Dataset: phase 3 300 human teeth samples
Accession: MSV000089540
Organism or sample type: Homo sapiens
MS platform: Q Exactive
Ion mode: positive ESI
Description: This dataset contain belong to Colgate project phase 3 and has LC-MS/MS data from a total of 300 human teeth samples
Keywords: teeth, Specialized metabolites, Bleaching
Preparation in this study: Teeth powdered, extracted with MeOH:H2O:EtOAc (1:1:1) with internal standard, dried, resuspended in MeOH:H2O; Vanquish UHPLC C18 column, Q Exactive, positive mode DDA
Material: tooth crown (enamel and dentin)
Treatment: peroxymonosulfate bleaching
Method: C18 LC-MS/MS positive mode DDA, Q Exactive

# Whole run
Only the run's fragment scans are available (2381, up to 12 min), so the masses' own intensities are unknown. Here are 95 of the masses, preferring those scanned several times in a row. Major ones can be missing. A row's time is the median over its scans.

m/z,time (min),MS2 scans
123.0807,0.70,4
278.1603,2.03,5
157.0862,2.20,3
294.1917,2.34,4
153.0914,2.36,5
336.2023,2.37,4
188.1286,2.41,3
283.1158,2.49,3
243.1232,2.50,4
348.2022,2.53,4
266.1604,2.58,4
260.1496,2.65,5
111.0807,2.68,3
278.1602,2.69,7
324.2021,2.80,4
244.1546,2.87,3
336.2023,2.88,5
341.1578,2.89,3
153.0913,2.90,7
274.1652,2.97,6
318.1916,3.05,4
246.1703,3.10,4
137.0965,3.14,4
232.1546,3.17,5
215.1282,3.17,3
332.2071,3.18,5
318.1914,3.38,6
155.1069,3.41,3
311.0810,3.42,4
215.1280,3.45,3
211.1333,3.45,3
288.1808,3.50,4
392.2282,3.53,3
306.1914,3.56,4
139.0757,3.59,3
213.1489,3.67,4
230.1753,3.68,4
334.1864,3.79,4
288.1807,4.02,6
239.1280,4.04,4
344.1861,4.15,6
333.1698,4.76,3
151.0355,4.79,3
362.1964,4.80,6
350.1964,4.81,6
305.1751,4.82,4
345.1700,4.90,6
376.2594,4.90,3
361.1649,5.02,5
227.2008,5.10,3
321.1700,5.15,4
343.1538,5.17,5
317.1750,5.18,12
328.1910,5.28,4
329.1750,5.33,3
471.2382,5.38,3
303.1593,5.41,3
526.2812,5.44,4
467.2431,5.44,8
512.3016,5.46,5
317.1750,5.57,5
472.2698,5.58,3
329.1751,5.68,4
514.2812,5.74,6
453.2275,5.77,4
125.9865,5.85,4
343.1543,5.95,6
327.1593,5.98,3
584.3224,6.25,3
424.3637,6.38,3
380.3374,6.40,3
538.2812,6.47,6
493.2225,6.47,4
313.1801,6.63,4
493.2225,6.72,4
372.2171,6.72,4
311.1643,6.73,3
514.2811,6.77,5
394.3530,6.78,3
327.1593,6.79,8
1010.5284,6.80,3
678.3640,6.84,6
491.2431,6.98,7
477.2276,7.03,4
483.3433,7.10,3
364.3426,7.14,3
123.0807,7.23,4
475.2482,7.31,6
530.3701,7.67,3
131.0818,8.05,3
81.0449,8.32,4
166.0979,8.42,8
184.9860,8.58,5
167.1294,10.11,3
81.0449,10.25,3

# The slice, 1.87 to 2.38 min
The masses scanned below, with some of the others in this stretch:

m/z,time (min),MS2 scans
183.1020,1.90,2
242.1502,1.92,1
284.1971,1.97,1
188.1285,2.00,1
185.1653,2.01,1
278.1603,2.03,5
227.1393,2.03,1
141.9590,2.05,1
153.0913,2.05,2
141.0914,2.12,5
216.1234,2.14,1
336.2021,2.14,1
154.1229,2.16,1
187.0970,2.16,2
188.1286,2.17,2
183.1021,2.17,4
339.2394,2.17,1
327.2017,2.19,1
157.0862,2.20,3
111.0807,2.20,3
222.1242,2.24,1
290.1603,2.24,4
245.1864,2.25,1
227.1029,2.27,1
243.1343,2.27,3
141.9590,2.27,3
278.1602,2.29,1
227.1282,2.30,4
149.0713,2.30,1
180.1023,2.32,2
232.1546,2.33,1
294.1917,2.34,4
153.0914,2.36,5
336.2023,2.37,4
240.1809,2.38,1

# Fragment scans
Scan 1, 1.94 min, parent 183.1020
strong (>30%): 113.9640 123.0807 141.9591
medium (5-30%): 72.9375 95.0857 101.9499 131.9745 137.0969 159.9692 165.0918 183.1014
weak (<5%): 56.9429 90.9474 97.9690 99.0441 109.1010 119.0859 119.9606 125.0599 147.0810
Likely formula C10H14O3 ([M+H]+, ion C10H15O3+). Some main peaks are unassigned, so the spectrum may be mixed.

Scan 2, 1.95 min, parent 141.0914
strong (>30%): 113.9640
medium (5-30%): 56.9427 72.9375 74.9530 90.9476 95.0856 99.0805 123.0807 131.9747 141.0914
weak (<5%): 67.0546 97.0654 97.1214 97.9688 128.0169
Likely formula C8H12O2 ([M+H]+, ion C8H13O2+). Some main peaks are unassigned, so the spectrum may be mixed.

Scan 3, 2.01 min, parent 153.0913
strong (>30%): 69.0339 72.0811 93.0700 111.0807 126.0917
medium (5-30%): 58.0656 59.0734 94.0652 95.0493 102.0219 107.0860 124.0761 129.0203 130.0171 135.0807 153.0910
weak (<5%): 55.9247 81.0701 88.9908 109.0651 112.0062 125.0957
Ion formula C9H13O2+; adduct and structure open.

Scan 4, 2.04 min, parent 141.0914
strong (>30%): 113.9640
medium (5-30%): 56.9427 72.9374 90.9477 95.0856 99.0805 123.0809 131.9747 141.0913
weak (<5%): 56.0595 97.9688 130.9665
Likely formula C8H12O2 ([M+H]+, ion C8H13O2+). Some main peaks are unassigned, so the spectrum may be mixed.

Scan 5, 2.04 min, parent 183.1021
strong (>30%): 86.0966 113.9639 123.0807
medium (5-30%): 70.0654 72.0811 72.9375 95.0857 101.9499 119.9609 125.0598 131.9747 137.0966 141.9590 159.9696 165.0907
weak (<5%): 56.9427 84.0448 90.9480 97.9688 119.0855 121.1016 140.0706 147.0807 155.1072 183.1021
Small ions: 137.0966 C9H13O+, 125.0598 C7H9O2+, 95.0857 C7H11+, 72.0811 C4H10N+.

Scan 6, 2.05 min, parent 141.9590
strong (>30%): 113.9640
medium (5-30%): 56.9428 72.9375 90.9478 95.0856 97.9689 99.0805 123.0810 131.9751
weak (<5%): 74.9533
Likely iron adduct ion: FeC3H4NO2+. (p = 0.97)

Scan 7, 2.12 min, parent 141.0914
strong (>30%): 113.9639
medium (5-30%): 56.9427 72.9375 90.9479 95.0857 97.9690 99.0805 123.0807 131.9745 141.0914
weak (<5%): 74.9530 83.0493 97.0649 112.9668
Likely formula C8H12O2 ([M+H]+, ion C8H13O2+). Some main peaks are unassigned, so the spectrum may be mixed.

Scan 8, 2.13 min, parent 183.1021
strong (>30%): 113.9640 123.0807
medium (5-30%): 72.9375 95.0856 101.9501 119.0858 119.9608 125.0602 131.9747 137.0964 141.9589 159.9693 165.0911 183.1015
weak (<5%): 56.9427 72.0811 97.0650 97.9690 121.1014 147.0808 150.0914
Likely formula C10H14O3 ([M+H]+, ion C10H15O3+). Some main peaks are unassigned, so the spectrum may be mixed.

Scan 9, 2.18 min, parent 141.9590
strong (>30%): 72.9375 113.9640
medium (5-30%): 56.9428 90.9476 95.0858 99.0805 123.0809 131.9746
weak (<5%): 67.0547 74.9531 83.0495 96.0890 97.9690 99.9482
Likely iron adduct ion: FeC3H4NO2+. (p = 0.97)

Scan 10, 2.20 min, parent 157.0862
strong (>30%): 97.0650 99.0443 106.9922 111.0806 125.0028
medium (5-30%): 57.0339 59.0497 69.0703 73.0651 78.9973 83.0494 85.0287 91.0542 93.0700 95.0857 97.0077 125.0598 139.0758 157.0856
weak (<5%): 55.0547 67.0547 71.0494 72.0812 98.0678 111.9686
Likely formula C8H12O3 ([M+H]+, ion C8H13O3+). (p = 0.78).
Assigned peaks: m/z 157.0856 precursor; m/z 139.0758 C8H11O2+ loss of H2O; m/z 125.0598 C7H9O2+ loss of CH4O; m/z 111.0806 C7H11O+ loss of CH2O2; m/z 99.0443 C5H7O2+ loss of C3H6O; m/z 97.0650 C6H9O+ loss of C2H4O2; m/z 95.0857 C7H11+ loss of CH2O3; m/z 93.0700 C7H9+ loss of CH2O2 + H2O; m/z 91.0542 C7H7+; m/z 85.0287 C4H5O2+ loss of C4H8O; m/z 83.0494 C5H7O+ loss of C3H6O2; m/z 73.0651 C4H9O+ loss of C4H4O2; m/z 71.0494 C4H7O+ loss of C4H6O2; m/z 69.0703 C5H9+ loss of C3H4O3; m/z 67.0547 C5H7+ loss of C3H6O3; m/z 59.0497 C3H7O+ loss of C5H6O2; m/z 57.0339 C3H5O+ loss of C5H8O2; m/z 55.0547 C4H7+ loss of C4H6O3
Chance of each structure for C8H12O3 [M+H]+: octane-2,4,7-trione, CC(=O)CCC(=O)CC(C)=O 0.06; octane-2,5,6-trione, CCC(=O)C(=O)CCC(C)=O 0.04; none of these 0.90

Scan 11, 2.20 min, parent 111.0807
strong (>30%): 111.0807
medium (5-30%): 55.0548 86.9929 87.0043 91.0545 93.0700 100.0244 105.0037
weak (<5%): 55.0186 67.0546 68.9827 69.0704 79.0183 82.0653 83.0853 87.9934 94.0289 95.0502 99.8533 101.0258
Ion formula C7H11O+; adduct and structure open.

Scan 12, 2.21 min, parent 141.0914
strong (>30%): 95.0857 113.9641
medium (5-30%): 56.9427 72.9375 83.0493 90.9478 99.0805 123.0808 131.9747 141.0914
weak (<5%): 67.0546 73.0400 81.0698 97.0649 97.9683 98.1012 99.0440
Likely formula C8H12O2 ([M+H]+, ion C8H13O2+). Some main peaks are unassigned, so the spectrum may be mixed.

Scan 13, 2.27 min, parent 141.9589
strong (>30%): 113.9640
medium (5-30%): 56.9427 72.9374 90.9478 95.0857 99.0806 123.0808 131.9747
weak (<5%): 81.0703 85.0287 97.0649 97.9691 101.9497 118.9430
Likely iron adduct ion: FeC3H4NO2+. (p = 0.97)

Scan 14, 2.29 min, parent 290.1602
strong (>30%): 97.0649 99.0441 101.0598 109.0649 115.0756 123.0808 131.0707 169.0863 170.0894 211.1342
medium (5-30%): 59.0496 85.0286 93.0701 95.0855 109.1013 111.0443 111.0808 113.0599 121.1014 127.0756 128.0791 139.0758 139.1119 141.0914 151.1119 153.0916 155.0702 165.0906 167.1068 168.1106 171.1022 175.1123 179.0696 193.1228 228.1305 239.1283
Likely formula C13H20O6 ([M+NH4]+, ion C13H24NO6+). (p = 0.85).
Assigned peaks: m/z 211.1342 C12H19O3+ loss of CH5NO3; m/z 193.1228 C12H17O2+; m/z 175.1123 C12H15O+; m/z 171.1022 C9H15O3+ loss of C4H9NO3; m/z 169.0863 C9H13O3+ loss of C4H11NO3; m/z 167.1068 C10H15O2+ loss of C3H9NO4; m/z 165.0906 C10H13O2+; m/z 155.0702 C8H11O3+ loss of C5H13NO3; m/z 153.0916 C9H13O2+ loss of C4H11NO4; m/z 151.1119 C10H15O+ loss of C3H9NO5; m/z 141.0914 C8H13O2+ loss of C5H11NO4; m/z 139.1119 C9H15O+ loss of C4H9NO5; m/z 139.0758 C8H11O2+ loss of C5H13NO4; m/z 131.0707 C6H11O3+ loss of C7H13NO3; m/z 127.0756 C7H11O2+ loss of C6H13NO4; m/z 121.1014 C9H13+ loss of C4H11NO6; m/z 115.0756 C6H11O2+ loss of C7H13NO4; m/z 113.0599 C6H9O2+ loss of C7H15NO4; m/z 111.0808 C7H11O+ loss of C6H13NO5; m/z 111.0443 C6H7O2+ loss of C7H17NO4; m/z 109.1013 C8H13+ loss of C5H11NO6; m/z 109.0649 C7H9O+ loss of C6H15NO5; m/z 101.0598 C5H9O2+ loss of C8H15NO4; m/z 99.0441 C5H7O2+ loss of C8H17NO4; m/z 97.0649 C6H9O+ loss of C7H15NO5; m/z 95.0855 C7H11+ loss of C6H13NO6; m/z 93.0701 C7H9+ loss of C6H15NO6; m/z 85.0286 C4H5O2+; m/z 59.0496 C3H7O+

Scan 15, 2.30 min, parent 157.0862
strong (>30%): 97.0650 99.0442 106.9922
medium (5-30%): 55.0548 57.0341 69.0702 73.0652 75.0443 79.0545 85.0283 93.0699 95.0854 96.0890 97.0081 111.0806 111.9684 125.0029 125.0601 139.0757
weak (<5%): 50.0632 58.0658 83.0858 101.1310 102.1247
Likely formula C8H12O3 ([M+H]+, ion C8H13O3+). (p = 0.78).
Assigned peaks: m/z 139.0757 C8H11O2+ loss of H2O; m/z 125.0601 C7H9O2+ loss of CH4O; m/z 111.0806 C7H11O+ loss of CH2O2; m/z 99.0442 C5H7O2+ loss of C3H6O; m/z 97.0650 C6H9O+ loss of C2H4O2; m/z 95.0854 C7H11+ loss of CH2O3; m/z 93.0699 C7H9+ loss of CH2O2 + H2O; m/z 85.0283 C4H5O2+ loss of C4H8O; m/z 83.0858 C6H11+ loss of C2H2O3; m/z 79.0545 C6H7+ loss of C2H6O3; m/z 75.0443 C3H7O2+ loss of C5H6O; m/z 73.0652 C4H9O+ loss of C4H4O2; m/z 69.0702 C5H9+ loss of C3H4O3; m/z 57.0341 C3H5O+ loss of C5H8O2; m/z 55.0548 C4H7+ loss of C4H6O3
Chance of each structure for C8H12O3 [M+H]+: octane-2,4,7-trione, CC(=O)CCC(=O)CC(C)=O 0.06; octane-2,5,6-trione, CCC(=O)C(=O)CCC(C)=O 0.04; none of these 0.90

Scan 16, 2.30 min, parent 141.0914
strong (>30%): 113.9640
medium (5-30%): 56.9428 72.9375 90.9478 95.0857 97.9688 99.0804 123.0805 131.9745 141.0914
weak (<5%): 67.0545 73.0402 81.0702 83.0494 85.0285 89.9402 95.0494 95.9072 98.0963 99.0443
Likely formula C8H12O2 ([M+H]+, ion C8H13O2+). Some main peaks are unassigned, so the spectrum may be mixed.

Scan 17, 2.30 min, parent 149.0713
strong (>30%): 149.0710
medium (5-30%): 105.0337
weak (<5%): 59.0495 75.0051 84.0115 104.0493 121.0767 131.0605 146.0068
Likely formula C8H8N2O ([M+H]+, ion C8H9N2O+). (p = 0.93).
Assigned peaks: m/z 149.0710 precursor; m/z 131.0605 C8H7N2+ loss of H2O; m/z 121.0767 C7H9N2+ loss of CO; m/z 105.0337 C7H5O+ loss of CH4N2; m/z 104.0493 C7H6N+ loss of CH3NO

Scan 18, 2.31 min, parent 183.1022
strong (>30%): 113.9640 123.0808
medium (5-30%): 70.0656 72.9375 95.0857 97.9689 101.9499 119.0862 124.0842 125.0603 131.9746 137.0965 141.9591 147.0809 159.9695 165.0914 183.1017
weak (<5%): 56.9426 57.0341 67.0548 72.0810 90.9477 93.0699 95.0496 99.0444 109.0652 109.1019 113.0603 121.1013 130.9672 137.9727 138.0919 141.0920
Neutral losses: H2O to 165.0914, CH2O2 to 137.0965. Small ions: 137.0965 C9H13O+, 125.0603 C7H9O2+, 119.0862 C9H11+, 95.0857 C7H11+.

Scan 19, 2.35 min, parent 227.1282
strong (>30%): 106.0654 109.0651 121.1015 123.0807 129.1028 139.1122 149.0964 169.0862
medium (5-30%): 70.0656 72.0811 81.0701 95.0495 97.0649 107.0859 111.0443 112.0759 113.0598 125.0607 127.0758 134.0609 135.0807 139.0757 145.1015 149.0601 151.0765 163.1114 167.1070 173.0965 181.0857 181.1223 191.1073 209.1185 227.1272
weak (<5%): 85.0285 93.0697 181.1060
Neutral losses: 2 H2O to 191.1073, C2H4O2 to 167.1070, CH2O2 + H2O to 163.1114, C6H10O4 to 81.0701. Small ions: 149.0964 C10H13O+, 139.1122 C9H15O+, 135.0807 C9H11O+, 127.0758 C7H11O2+, 121.1015 C9H13+, 113.0598 C6H9O2+, 111.0443 C6H7O2+, 109.0651 C7H9O+, 107.0859 C8H11+, 106.0654 C7H8N+, 97.0649 C6H9O+, 95.0495 C6H7O+, 81.0701 C6H9+, 72.0811 C4H10N+, 70.0656 C4H8N+.

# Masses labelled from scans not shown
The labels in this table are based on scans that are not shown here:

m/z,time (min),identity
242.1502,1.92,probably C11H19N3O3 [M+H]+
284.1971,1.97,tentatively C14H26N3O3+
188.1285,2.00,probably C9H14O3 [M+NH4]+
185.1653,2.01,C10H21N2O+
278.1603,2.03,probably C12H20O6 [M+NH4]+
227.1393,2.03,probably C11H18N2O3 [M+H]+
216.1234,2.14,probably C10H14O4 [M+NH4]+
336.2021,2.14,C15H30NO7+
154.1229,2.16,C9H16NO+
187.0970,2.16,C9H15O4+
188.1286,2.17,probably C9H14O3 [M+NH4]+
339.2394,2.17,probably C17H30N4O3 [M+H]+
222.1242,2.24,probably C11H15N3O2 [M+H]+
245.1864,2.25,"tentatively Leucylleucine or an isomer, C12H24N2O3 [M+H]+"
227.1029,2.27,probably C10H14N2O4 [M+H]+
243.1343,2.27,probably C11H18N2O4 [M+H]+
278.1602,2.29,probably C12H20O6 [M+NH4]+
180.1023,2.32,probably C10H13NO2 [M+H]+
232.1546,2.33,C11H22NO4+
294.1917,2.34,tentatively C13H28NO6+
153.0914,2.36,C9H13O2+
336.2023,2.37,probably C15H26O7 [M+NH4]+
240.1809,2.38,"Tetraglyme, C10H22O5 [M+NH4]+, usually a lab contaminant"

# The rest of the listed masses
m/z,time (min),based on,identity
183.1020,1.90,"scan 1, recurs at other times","probably C10H14O3 [M+H]+ (the spectrum may be mixed) (perhaps background, or a peak's tail)"
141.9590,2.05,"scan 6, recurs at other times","probably an iron adduct ion (perhaps background, or a peak's tail)"
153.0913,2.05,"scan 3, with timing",probably [M+H-H2O]+ of the molecule that gives 188.1285 (C9H14O3)
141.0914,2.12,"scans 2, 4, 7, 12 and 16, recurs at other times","probably C8H12O2 [M+H]+ (the spectrum may be mixed) (perhaps background, or a peak's tail)"
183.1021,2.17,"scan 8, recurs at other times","probably C10H14O3 [M+H]+ (the spectrum may be mixed) (perhaps background, or a peak's tail)"
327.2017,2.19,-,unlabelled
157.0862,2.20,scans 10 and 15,probably C8H12O3 [M+H]+
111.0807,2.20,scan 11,probably C7H11O+
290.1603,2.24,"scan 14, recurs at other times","probably C13H20O6 [M+NH4]+ (perhaps background, or a peak's tail)"
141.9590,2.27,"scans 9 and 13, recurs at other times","probably an iron adduct ion (perhaps background, or a peak's tail)"
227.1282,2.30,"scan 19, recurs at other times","unlabelled (perhaps background, or a peak's tail)"
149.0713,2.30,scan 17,probably C8H8N2O [M+H]+

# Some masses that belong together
- At 2.00 min, 2 masses probably come from one molecule, C9H14O3: 188.1285 [M+NH4]+ and 153.0913 [M+H-H2O]+.